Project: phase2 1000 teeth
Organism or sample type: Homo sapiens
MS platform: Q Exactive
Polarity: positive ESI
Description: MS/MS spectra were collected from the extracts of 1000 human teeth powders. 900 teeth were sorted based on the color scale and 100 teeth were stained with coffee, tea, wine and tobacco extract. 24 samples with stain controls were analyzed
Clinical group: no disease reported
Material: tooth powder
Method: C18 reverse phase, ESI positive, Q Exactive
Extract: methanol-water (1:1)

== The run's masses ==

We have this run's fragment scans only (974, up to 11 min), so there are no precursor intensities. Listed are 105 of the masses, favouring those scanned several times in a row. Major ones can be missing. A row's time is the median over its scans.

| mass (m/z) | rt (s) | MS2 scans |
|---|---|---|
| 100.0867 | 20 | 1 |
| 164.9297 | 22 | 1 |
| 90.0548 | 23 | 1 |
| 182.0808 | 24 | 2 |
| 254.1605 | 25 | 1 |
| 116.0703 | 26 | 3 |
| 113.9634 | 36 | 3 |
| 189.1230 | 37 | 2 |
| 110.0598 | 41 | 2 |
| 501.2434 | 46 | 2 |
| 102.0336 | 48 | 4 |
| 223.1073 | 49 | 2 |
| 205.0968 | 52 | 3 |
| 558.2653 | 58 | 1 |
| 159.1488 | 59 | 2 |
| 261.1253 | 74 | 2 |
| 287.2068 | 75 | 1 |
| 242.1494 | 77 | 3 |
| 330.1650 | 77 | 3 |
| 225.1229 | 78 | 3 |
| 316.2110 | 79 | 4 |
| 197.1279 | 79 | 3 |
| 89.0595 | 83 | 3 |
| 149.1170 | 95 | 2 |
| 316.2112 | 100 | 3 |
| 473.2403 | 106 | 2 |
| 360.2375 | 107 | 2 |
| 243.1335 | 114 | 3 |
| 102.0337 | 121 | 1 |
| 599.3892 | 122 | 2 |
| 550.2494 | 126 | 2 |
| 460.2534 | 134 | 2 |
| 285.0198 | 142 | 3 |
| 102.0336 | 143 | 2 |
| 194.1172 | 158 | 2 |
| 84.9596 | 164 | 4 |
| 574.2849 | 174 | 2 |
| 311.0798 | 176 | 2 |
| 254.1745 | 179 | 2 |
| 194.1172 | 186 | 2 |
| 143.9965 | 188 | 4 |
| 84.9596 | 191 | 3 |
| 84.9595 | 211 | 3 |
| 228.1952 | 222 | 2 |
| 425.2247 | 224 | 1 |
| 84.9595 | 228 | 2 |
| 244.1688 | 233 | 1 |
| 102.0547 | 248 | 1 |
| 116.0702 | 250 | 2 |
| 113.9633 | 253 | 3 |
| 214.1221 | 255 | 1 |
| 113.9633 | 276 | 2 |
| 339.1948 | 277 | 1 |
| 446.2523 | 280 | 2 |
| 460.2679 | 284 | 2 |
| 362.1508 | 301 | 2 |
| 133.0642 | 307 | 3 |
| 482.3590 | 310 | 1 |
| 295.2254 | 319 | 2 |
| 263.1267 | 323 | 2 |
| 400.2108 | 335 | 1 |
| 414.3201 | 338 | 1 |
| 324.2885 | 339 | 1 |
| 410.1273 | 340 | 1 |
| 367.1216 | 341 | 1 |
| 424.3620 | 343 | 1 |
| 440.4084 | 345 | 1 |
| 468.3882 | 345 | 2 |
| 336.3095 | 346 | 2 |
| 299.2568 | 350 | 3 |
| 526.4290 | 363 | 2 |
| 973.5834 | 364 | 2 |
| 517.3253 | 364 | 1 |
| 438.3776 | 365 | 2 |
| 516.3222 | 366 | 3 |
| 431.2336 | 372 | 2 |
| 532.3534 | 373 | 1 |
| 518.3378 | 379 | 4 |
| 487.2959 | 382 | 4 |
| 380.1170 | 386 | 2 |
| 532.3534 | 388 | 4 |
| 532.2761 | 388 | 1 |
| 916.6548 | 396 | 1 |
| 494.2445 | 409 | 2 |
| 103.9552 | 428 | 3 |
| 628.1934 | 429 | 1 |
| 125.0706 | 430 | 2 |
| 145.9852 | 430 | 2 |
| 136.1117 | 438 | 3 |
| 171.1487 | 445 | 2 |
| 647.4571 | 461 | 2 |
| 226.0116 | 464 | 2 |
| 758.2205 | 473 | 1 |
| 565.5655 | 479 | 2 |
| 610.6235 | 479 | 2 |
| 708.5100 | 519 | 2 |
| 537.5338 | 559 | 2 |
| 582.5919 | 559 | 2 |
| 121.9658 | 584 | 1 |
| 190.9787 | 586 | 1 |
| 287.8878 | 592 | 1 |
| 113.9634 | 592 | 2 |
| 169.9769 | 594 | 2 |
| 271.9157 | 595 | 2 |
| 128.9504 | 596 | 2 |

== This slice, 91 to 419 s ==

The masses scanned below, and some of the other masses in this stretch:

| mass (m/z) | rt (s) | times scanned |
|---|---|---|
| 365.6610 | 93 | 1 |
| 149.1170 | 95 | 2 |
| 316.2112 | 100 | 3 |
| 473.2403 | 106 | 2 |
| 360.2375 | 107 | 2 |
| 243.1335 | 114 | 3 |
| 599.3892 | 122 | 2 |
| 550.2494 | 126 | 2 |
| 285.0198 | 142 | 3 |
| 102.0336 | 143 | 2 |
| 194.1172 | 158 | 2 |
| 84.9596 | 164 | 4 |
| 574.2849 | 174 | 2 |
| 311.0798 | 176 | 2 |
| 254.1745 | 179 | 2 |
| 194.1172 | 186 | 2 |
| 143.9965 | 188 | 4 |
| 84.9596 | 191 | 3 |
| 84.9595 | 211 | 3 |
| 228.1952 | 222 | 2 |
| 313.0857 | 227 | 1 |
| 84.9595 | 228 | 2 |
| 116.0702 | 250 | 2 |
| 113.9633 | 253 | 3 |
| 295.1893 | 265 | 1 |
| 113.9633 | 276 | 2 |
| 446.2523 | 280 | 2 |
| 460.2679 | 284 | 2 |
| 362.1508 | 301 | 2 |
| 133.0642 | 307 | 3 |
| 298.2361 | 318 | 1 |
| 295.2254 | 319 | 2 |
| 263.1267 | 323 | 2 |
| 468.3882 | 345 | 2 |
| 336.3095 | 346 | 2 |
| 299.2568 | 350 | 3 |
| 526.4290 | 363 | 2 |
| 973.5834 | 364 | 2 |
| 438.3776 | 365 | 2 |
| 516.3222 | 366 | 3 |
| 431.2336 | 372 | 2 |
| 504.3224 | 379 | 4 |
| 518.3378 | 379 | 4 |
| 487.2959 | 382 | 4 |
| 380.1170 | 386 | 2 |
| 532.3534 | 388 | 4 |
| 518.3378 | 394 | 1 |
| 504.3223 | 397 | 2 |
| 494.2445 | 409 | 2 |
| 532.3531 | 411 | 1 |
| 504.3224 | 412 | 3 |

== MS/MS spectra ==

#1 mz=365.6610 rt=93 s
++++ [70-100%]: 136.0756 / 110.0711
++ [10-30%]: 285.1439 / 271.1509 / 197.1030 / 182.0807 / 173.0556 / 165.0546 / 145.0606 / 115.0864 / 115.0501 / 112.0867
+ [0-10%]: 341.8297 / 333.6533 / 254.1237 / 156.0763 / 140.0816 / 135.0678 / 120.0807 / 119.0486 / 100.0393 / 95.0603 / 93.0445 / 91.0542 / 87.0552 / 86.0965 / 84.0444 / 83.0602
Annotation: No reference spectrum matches. No confident formula. By mass alone: 156.0763 C6H10N3O2+, 145.0606 C5H9N2O3+, 140.0816 C6H10N3O+, 136.0756 C8H10NO+, 120.0807 C8H10N+, 115.0864 C5H11N2O+, 115.0501 C4H7N2O2+, 112.0867 C5H10N3+, 110.0711 C5H8N3+, 100.0393 C4H6NO2+, 95.0603 C5H7N2+, 93.0445 C5H5N2+, 91.0542 C7H7+, 87.0552 C3H7N2O+, 86.0965 C5H12N+, 84.0444 C4H6NO+, 83.0602 C4H7N2+.

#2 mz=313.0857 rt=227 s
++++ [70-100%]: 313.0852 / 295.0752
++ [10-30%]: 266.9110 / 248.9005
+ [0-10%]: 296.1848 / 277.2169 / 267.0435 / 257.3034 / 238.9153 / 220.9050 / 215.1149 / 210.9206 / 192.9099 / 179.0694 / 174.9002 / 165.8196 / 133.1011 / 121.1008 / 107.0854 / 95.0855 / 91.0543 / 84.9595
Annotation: Best ion formula, uncertain: C15H19Cl2N2O+. This scan alone may not settle the call.
Assigned peaks: 267.0435: C13H13Cl2N2+ (C2H6O lost) | 295.0752: C15H17Cl2N2+ (H2O lost) | 313.0852: C15H19Cl2N2O+ precursor
Structure candidates for C15H18Cl2N2O [M+H]+, most likely first: 1-(2,6-dichlorophenyl)-2-(1,3-diethylpyrazol-5-yl)ethanol, CCc1cc(CC(O)c2c(Cl)cccc2Cl)n(CC)n1, p=0.27 | something else, p=0.73

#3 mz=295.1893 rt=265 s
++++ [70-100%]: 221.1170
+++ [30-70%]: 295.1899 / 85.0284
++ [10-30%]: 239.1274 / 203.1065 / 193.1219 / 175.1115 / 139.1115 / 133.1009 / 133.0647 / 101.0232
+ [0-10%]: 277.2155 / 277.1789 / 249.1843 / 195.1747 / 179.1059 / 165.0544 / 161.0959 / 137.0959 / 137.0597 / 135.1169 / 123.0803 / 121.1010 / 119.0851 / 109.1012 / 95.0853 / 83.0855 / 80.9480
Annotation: C17H27O4+; most likely C17H26O4 as [M+H]+. No structure assigned.
Assigned peaks: 83.0855: C6H11+ | 85.0284: C4H5O2+ | 95.0853: C7H11+ | 101.0232: C4H5O3+ (C13H22O lost) | 119.0851: C9H11+ (C8H16O4 lost) | 121.1010: C9H13+ (C8H14O4 lost) | 133.0647: C9H9O+ (C8H18O3 lost) | 133.1009: C10H13+ (C7H14O4 lost) | 137.0597: C8H9O2+ (C9H18O2 lost) | 139.1115: C9H15O+ (C8H12O3 lost) | 161.0959: C11H13O+ (C6H14O3 lost) | 165.0544: C9H9O3+ (C8H18O lost) | 175.1115: C12H15O+ (C5H12O3 lost) | 179.1059: C11H15O2+ (C6H12O2 lost) | 193.1219: C12H17O2+ (C5H10O2 lost) | 195.1747: C13H23O+ (C4H4O3 lost) | 221.1170: C13H17O3+ (C4H10O lost) | 239.1274: C13H19O4+ (C4H8 lost) | 295.1899: C17H27O4+ precursor

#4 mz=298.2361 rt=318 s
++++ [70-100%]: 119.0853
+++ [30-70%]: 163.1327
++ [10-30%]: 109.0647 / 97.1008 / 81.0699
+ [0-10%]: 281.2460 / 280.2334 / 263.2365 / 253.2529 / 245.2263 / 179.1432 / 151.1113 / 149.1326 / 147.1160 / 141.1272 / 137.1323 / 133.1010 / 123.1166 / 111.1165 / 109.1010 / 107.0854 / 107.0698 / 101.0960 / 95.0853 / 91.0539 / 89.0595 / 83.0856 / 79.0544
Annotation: C17H32NO3+; most likely C17H28O3 as [M+NH4]+. No structure assigned. Likely class: Benzene and substituted derivatives.
Assigned peaks: 81.0699: C6H9+ | 83.0856: C6H11+ | 91.0539: C7H7+ | 95.0853: C7H11+ | 97.1008: C7H13+ | 107.0698: C4H11O3+ (C13H21N lost) | 109.0647: C7H9O+ (C10H23NO2 lost) | 109.1010: C8H13+ (C9H19NO3 lost) | 111.1165: C8H15+ (C9H17NO3 lost) | 119.0853: C9H11+ | 123.1166: C9H15+ (C8H17NO3 lost) | 141.1272: C9H17O+ (C8H15NO2 lost) | 163.1327: C8H19O3+ (C9H13N lost)
Structure candidates for C17H28O3 [M+NH4]+, most likely first: CCCCOCCOCCOC(C)(C)c1ccccc1 (in silico), p=0.14 | something else, p=0.86

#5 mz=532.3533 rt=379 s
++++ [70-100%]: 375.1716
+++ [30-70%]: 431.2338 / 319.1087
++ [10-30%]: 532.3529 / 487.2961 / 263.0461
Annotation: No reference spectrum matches. Tentative formulas, best first: C31H51NO4P+ 0.37. Neutral losses: C2H7N to 487.2961.

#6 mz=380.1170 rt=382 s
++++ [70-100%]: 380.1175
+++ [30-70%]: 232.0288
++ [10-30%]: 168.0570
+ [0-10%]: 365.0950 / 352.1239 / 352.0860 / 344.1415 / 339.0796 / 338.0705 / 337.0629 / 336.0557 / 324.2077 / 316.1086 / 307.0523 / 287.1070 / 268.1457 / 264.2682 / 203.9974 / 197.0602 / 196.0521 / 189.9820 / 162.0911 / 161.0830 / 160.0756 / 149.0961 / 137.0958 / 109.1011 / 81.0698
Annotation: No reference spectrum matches. Tentative formulas, best first: C14H22NO11+ 0.77; C20H24Cl2NO2+ 0.14. If C14H22NO11+: assigned product ions: 352.0860 C12H18NO11+, 336.0557 C11H14NO11+, 232.0288 C4H10NO10+, 137.0958 C9H13O+. Neutral losses: C2H4 to 352.0860.

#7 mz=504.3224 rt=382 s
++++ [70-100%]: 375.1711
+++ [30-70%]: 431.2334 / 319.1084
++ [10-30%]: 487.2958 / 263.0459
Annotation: Tentatively CC(C)(C)c1cc2c(c(C(C)(C)C)c1)OP(=O)(O)Oc1c(cc(C(C)(C)C)cc1C(C)(C)C)C2 (C29H43O4P, [M+NH4]+).
Assigned peaks: 263.0459: C13H12O4P+ | 319.1084: C17H20O4P+ (C12H27N lost) | 375.1711: C21H28O4P+ (C8H19N lost) | 431.2334: C25H36O4P+ (C4H11N lost) | 487.2958: C29H44O4P+ (NH3 lost)
Structure candidates for C29H43O4P [M+NH4]+, most likely first: CC(C)(C)c1cc2c(c(C(C)(C)C)c1)OP(=O)(O)Oc1c(cc(C(C)(C)C)cc1C(C)(C)C)C2, p=0.63 | something else, p=0.37

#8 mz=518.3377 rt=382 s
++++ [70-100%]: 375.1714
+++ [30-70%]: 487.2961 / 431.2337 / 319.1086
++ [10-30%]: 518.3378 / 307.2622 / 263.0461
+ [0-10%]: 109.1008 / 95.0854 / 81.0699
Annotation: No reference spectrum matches. Tentative formulas, best first: C30H49NO4P+ 0.40. Neutral losses: CH5N to 487.2961.

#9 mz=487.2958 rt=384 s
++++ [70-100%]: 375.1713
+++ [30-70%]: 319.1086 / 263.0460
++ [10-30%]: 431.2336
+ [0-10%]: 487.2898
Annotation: Tentatively CC(C)(C)c1cc2c(c(C(C)(C)C)c1)OP(=O)(O)Oc1c(cc(C(C)(C)C)cc1C(C)(C)C)C2 (C29H43O4P, [M+H]+). Likely class: Organic phosphoric acids and derivatives.
Assigned peaks: 263.0460: C13H12O4P+ | 319.1086: C17H20O4P+ (C12H24 lost) | 375.1713: C21H28O4P+ (C8H16 lost) | 431.2336: C25H36O4P+ (C4H8 lost)
Structure candidates for C29H43O4P [M+H]+, most likely first: CC(C)(C)c1cc2c(c(C(C)(C)C)c1)OP(=O)(O)Oc1c(cc(C(C)(C)C)cc1C(C)(C)C)C2, p=0.54 | CC(C)(C)c1ccc2c(C(C)(C)C)c1Cc1c(C(C)(C)C)ccc(c1C(C)(C)C)OP(=O)(O)O2, p=0.04 | COP1(=O)Oc2c(cc(C(C)(C)C)cc2C(C)(C)C)-c2cc(C(C)(C)C)cc(C(C)(C)C)c2O1, p=0.04 | CC(C)(C)c1cc2c(c(C(C)(C)C)c1)Cc1c(cc(C(C)(C)C)cc1C(C)(C)C)OP(=O)(O)O2, p=0.04 | something else, p=0.34

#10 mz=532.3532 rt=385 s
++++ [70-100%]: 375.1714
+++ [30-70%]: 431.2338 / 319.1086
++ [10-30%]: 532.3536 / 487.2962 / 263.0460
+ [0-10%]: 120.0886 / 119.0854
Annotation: Best ion formula, uncertain: C31H48NO6+. The selected precursor is its M+2 isotope peak.

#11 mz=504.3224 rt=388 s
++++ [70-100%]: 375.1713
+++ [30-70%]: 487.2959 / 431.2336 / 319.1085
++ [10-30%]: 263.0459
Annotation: Tentatively CC(C)(C)c1cc2c(c(C(C)(C)C)c1)OP(=O)(O)Oc1c(cc(C(C)(C)C)cc1C(C)(C)C)C2 (C29H43O4P, [M+NH4]+).
Assigned peaks: 263.0459: C13H12O4P+ | 319.1085: C17H20O4P+ (C12H27N lost) | 375.1713: C21H28O4P+ (C8H19N lost) | 431.2336: C25H36O4P+ (C4H11N lost) | 487.2959: C29H44O4P+ (NH3 lost)
Structure candidates for C29H43O4P [M+NH4]+, most likely first: CC(C)(C)c1cc2c(c(C(C)(C)C)c1)OP(=O)(O)Oc1c(cc(C(C)(C)C)cc1C(C)(C)C)C2, p=0.63 | something else, p=0.37

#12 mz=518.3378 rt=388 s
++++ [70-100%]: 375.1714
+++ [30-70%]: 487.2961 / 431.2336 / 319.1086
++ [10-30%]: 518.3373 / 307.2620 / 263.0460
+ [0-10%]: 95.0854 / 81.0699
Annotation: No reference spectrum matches. Tentative formulas, best first: C30H49NO4P+ 0.42. Neutral losses: CH5N to 487.2961.

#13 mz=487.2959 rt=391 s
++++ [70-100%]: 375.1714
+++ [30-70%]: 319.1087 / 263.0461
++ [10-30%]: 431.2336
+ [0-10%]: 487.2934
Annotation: Tentatively CC(C)(C)c1cc2c(c(C(C)(C)C)c1)OP(=O)(O)Oc1c(cc(C(C)(C)C)cc1C(C)(C)C)C2 (C29H43O4P, [M+H]+). Likely class: Organic phosphoric acids and derivatives.
Assigned peaks: 263.0461: C13H12O4P+ | 319.1087: C17H20O4P+ (C12H24 lost) | 375.1714: C21H28O4P+ (C8H16 lost) | 431.2336: C25H36O4P+ (C4H8 lost) | 487.2934: C29H44O4P+ precursor
Structure candidates for C29H43O4P [M+H]+, most likely first: CC(C)(C)c1cc2c(c(C(C)(C)C)c1)OP(=O)(O)Oc1c(cc(C(C)(C)C)cc1C(C)(C)C)C2, p=0.54 | CC(C)(C)c1ccc2c(C(C)(C)C)c1Cc1c(C(C)(C)C)ccc(c1C(C)(C)C)OP(=O)(O)O2, p=0.04 | COP1(=O)Oc2c(cc(C(C)(C)C)cc2C(C)(C)C)-c2cc(C(C)(C)C)cc(C(C)(C)C)c2O1, p=0.04 | CC(C)(C)c1cc2c(c(C(C)(C)C)c1)Cc1c(cc(C(C)(C)C)cc1C(C)(C)C)OP(=O)(O)O2, p=0.04 | something else, p=0.34

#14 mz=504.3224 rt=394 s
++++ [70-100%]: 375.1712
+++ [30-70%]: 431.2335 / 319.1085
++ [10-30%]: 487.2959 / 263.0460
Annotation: Tentatively CC(C)(C)c1cc2c(c(C(C)(C)C)c1)OP(=O)(O)Oc1c(cc(C(C)(C)C)cc1C(C)(C)C)C2 (C29H43O4P, [M+NH4]+).
Assigned peaks: 263.0460: C13H12O4P+ | 319.1085: C17H20O4P+ (C12H27N lost) | 375.1712: C21H28O4P+ (C8H19N lost) | 431.2335: C25H36O4P+ (C4H11N lost) | 487.2959: C29H44O4P+ (NH3 lost)
Structure candidates for C29H43O4P [M+NH4]+, most likely first: CC(C)(C)c1cc2c(c(C(C)(C)C)c1)OP(=O)(O)Oc1c(cc(C(C)(C)C)cc1C(C)(C)C)C2, p=0.63 | something else, p=0.37

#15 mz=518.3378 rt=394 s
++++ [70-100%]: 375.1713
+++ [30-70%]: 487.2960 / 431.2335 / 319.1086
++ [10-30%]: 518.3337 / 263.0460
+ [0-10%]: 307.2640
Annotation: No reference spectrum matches. Tentative formulas, best first: C30H49NO4P+ 0.43. Neutral losses: CH5N to 487.2960.

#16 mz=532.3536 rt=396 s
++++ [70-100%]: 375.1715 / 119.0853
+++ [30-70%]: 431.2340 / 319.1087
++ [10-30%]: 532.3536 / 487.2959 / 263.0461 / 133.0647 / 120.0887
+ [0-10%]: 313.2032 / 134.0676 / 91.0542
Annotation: Best ion formula, uncertain: C31H48NO6+. The selected precursor is its M+2 isotope peak.

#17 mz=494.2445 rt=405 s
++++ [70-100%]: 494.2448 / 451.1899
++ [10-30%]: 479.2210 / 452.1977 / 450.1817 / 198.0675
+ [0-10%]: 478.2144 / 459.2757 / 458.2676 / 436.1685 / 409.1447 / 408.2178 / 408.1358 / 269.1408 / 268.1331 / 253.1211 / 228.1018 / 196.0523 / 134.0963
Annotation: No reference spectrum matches. Tentative formulas, best first: C29H37NO4P+ 0.28. Neutral losses: C3H6 to 452.1977.

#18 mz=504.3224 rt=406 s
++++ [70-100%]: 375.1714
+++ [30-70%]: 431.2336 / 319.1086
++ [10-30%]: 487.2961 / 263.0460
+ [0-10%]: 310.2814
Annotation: Tentatively CC(C)(C)c1cc2c(c(C(C)(C)C)c1)OP(=O)(O)Oc1c(cc(C(C)(C)C)cc1C(C)(C)C)C2 (C29H43O4P, [M+NH4]+).
Assigned peaks: 263.0460: C13H12O4P+ | 319.1086: C17H20O4P+ (C12H27N lost) | 375.1714: C21H28O4P+ (C8H19N lost) | 431.2336: C25H36O4P+ (C4H11N lost) | 487.2961: C29H44O4P+ (NH3 lost)
Structure candidates for C29H43O4P [M+NH4]+, most likely first: CC(C)(C)c1cc2c(c(C(C)(C)C)c1)OP(=O)(O)Oc1c(cc(C(C)(C)C)cc1C(C)(C)C)C2, p=0.63 | something else, p=0.37

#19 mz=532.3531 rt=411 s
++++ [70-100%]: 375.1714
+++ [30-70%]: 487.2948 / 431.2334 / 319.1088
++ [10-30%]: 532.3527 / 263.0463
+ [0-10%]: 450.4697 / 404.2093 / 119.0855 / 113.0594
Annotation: Best ion formula, uncertain: C31H48NO6+. The selected precursor is its M+2 isotope peak.

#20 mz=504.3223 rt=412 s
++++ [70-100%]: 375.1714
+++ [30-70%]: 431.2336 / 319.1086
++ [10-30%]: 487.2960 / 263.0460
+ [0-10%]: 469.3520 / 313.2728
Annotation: Tentatively CC(C)(C)c1cc2c(c(C(C)(C)C)c1)OP(=O)(O)Oc1c(cc(C(C)(C)C)cc1C(C)(C)C)C2 (C29H43O4P, [M+NH4]+).
Assigned peaks: 263.0460: C13H12O4P+ | 319.1086: C17H20O4P+ (C12H27N lost) | 375.1714: C21H28O4P+ (C8H19N lost) | 431.2336: C25H36O4P+ (C4H11N lost) | 487.2960: C29H44O4P+ (NH3 lost)
Structure candidates for C29H43O4P [M+NH4]+, most likely first: CC(C)(C)c1cc2c(c(C(C)(C)C)c1)OP(=O)(O)Oc1c(cc(C(C)(C)C)cc1C(C)(C)C)C2, p=0.63 | something else, p=0.37

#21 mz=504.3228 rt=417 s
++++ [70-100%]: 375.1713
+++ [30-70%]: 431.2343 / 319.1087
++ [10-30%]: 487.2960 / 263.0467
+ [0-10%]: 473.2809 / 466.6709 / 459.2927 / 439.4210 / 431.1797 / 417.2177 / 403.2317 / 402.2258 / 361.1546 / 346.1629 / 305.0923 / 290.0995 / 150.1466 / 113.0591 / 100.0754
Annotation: Tentatively CC(C)(C)c1cc2c(c(C(C)(C)C)c1)OP(=O)(O)Oc1c(cc(C(C)(C)C)cc1C(C)(C)C)C2 (C29H43O4P, [M+NH4]+).
Assigned peaks: 263.0467: C13H12O4P+ | 319.1087: C17H20O4P+ (C12H27N lost) | 361.1546: C20H26O4P+ (C9H21N lost) | 375.1713: C21H28O4P+ (C8H19N lost) | 417.2177: C24H34O4P+ (C5H13N lost) | 431.2343: C25H36O4P+ (C4H11N lost) | 473.2809: C28H42O4P+ (CH5N lost) | 487.2960: C29H44O4P+ (NH3 lost)
Structure candidates for C29H43O4P [M+NH4]+, most likely first: CC(C)(C)c1cc2c(c(C(C)(C)C)c1)OP(=O)(O)Oc1c(cc(C(C)(C)C)cc1C(C)(C)C)C2, p=0.62 | something else, p=0.38

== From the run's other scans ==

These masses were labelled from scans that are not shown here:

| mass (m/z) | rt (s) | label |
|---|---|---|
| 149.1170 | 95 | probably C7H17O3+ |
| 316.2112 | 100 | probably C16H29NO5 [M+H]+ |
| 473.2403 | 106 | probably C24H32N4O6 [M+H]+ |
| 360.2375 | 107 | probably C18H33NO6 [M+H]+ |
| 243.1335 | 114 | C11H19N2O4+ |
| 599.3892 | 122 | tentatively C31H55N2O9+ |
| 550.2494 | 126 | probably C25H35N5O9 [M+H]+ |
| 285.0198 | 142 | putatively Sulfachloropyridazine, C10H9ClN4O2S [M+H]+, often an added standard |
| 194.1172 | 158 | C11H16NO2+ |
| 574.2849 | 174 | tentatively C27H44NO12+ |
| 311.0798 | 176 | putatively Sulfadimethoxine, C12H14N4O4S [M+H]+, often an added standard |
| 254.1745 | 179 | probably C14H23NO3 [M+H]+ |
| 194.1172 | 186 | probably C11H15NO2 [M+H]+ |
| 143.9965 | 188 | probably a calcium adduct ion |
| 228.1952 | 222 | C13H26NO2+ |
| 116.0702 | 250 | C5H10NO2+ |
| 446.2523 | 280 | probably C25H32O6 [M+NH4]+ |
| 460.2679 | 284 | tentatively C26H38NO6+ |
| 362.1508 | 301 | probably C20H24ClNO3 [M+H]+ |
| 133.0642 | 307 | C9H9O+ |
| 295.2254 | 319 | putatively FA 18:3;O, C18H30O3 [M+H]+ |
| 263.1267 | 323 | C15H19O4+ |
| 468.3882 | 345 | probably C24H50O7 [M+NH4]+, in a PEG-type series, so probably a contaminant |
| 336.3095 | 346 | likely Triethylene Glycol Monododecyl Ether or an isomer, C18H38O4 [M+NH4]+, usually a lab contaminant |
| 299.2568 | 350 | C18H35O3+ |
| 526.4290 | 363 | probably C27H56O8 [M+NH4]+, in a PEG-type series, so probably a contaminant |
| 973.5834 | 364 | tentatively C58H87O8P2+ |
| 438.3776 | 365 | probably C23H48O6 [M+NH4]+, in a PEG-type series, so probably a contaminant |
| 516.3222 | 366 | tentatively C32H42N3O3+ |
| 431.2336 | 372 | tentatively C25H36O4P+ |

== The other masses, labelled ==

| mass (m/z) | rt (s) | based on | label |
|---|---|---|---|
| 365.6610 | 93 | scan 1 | unknown |
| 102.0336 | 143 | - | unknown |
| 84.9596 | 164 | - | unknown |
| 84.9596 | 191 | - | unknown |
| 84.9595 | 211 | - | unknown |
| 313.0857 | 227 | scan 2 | tentatively C15H19Cl2N2O+ |
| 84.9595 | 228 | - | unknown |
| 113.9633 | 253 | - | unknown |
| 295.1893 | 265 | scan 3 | probably C17H26O4 [M+H]+ |
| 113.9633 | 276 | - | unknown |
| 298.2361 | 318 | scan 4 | probably C17H28O3 [M+NH4]+ |
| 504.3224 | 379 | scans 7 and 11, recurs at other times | tentatively CC(C)(C)c1cc2c(c(C(C)(C)C)c1)OP(=O)(O)Oc1c(cc(C(C)(C)C)cc1C(C)(C)C)C2, C29H43O4P [M+NH4]+, usually a lab contaminant (perhaps background, or a peak's tail) |
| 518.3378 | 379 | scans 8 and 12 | unknown |
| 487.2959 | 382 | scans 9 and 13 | tentatively CC(C)(C)c1cc2c(c(C(C)(C)C)c1)OP(=O)(O)Oc1c(cc(C(C)(C)C)cc1C(C)(C)C)C2, C29H43O4P [M+H]+, usually a lab contaminant |
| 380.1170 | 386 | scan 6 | unknown |
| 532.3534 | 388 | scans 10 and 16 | perhaps an isotope peak of C31H48NO6+ |
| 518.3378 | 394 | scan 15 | unknown |
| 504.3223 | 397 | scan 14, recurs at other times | tentatively CC(C)(C)c1cc2c(c(C(C)(C)C)c1)OP(=O)(O)Oc1c(cc(C(C)(C)C)cc1C(C)(C)C)C2, C29H43O4P [M+NH4]+, usually a lab contaminant (perhaps background, or a peak's tail) |
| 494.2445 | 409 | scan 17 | unknown |
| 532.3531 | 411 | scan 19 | perhaps an isotope peak of C31H48NO6+ |
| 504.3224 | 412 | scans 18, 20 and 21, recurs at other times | tentatively CC(C)(C)c1cc2c(c(C(C)(C)C)c1)OP(=O)(O)Oc1c(cc(C(C)(C)C)cc1C(C)(C)C)C2, C29H43O4P [M+NH4]+, usually a lab contaminant (perhaps background, or a peak's tail) |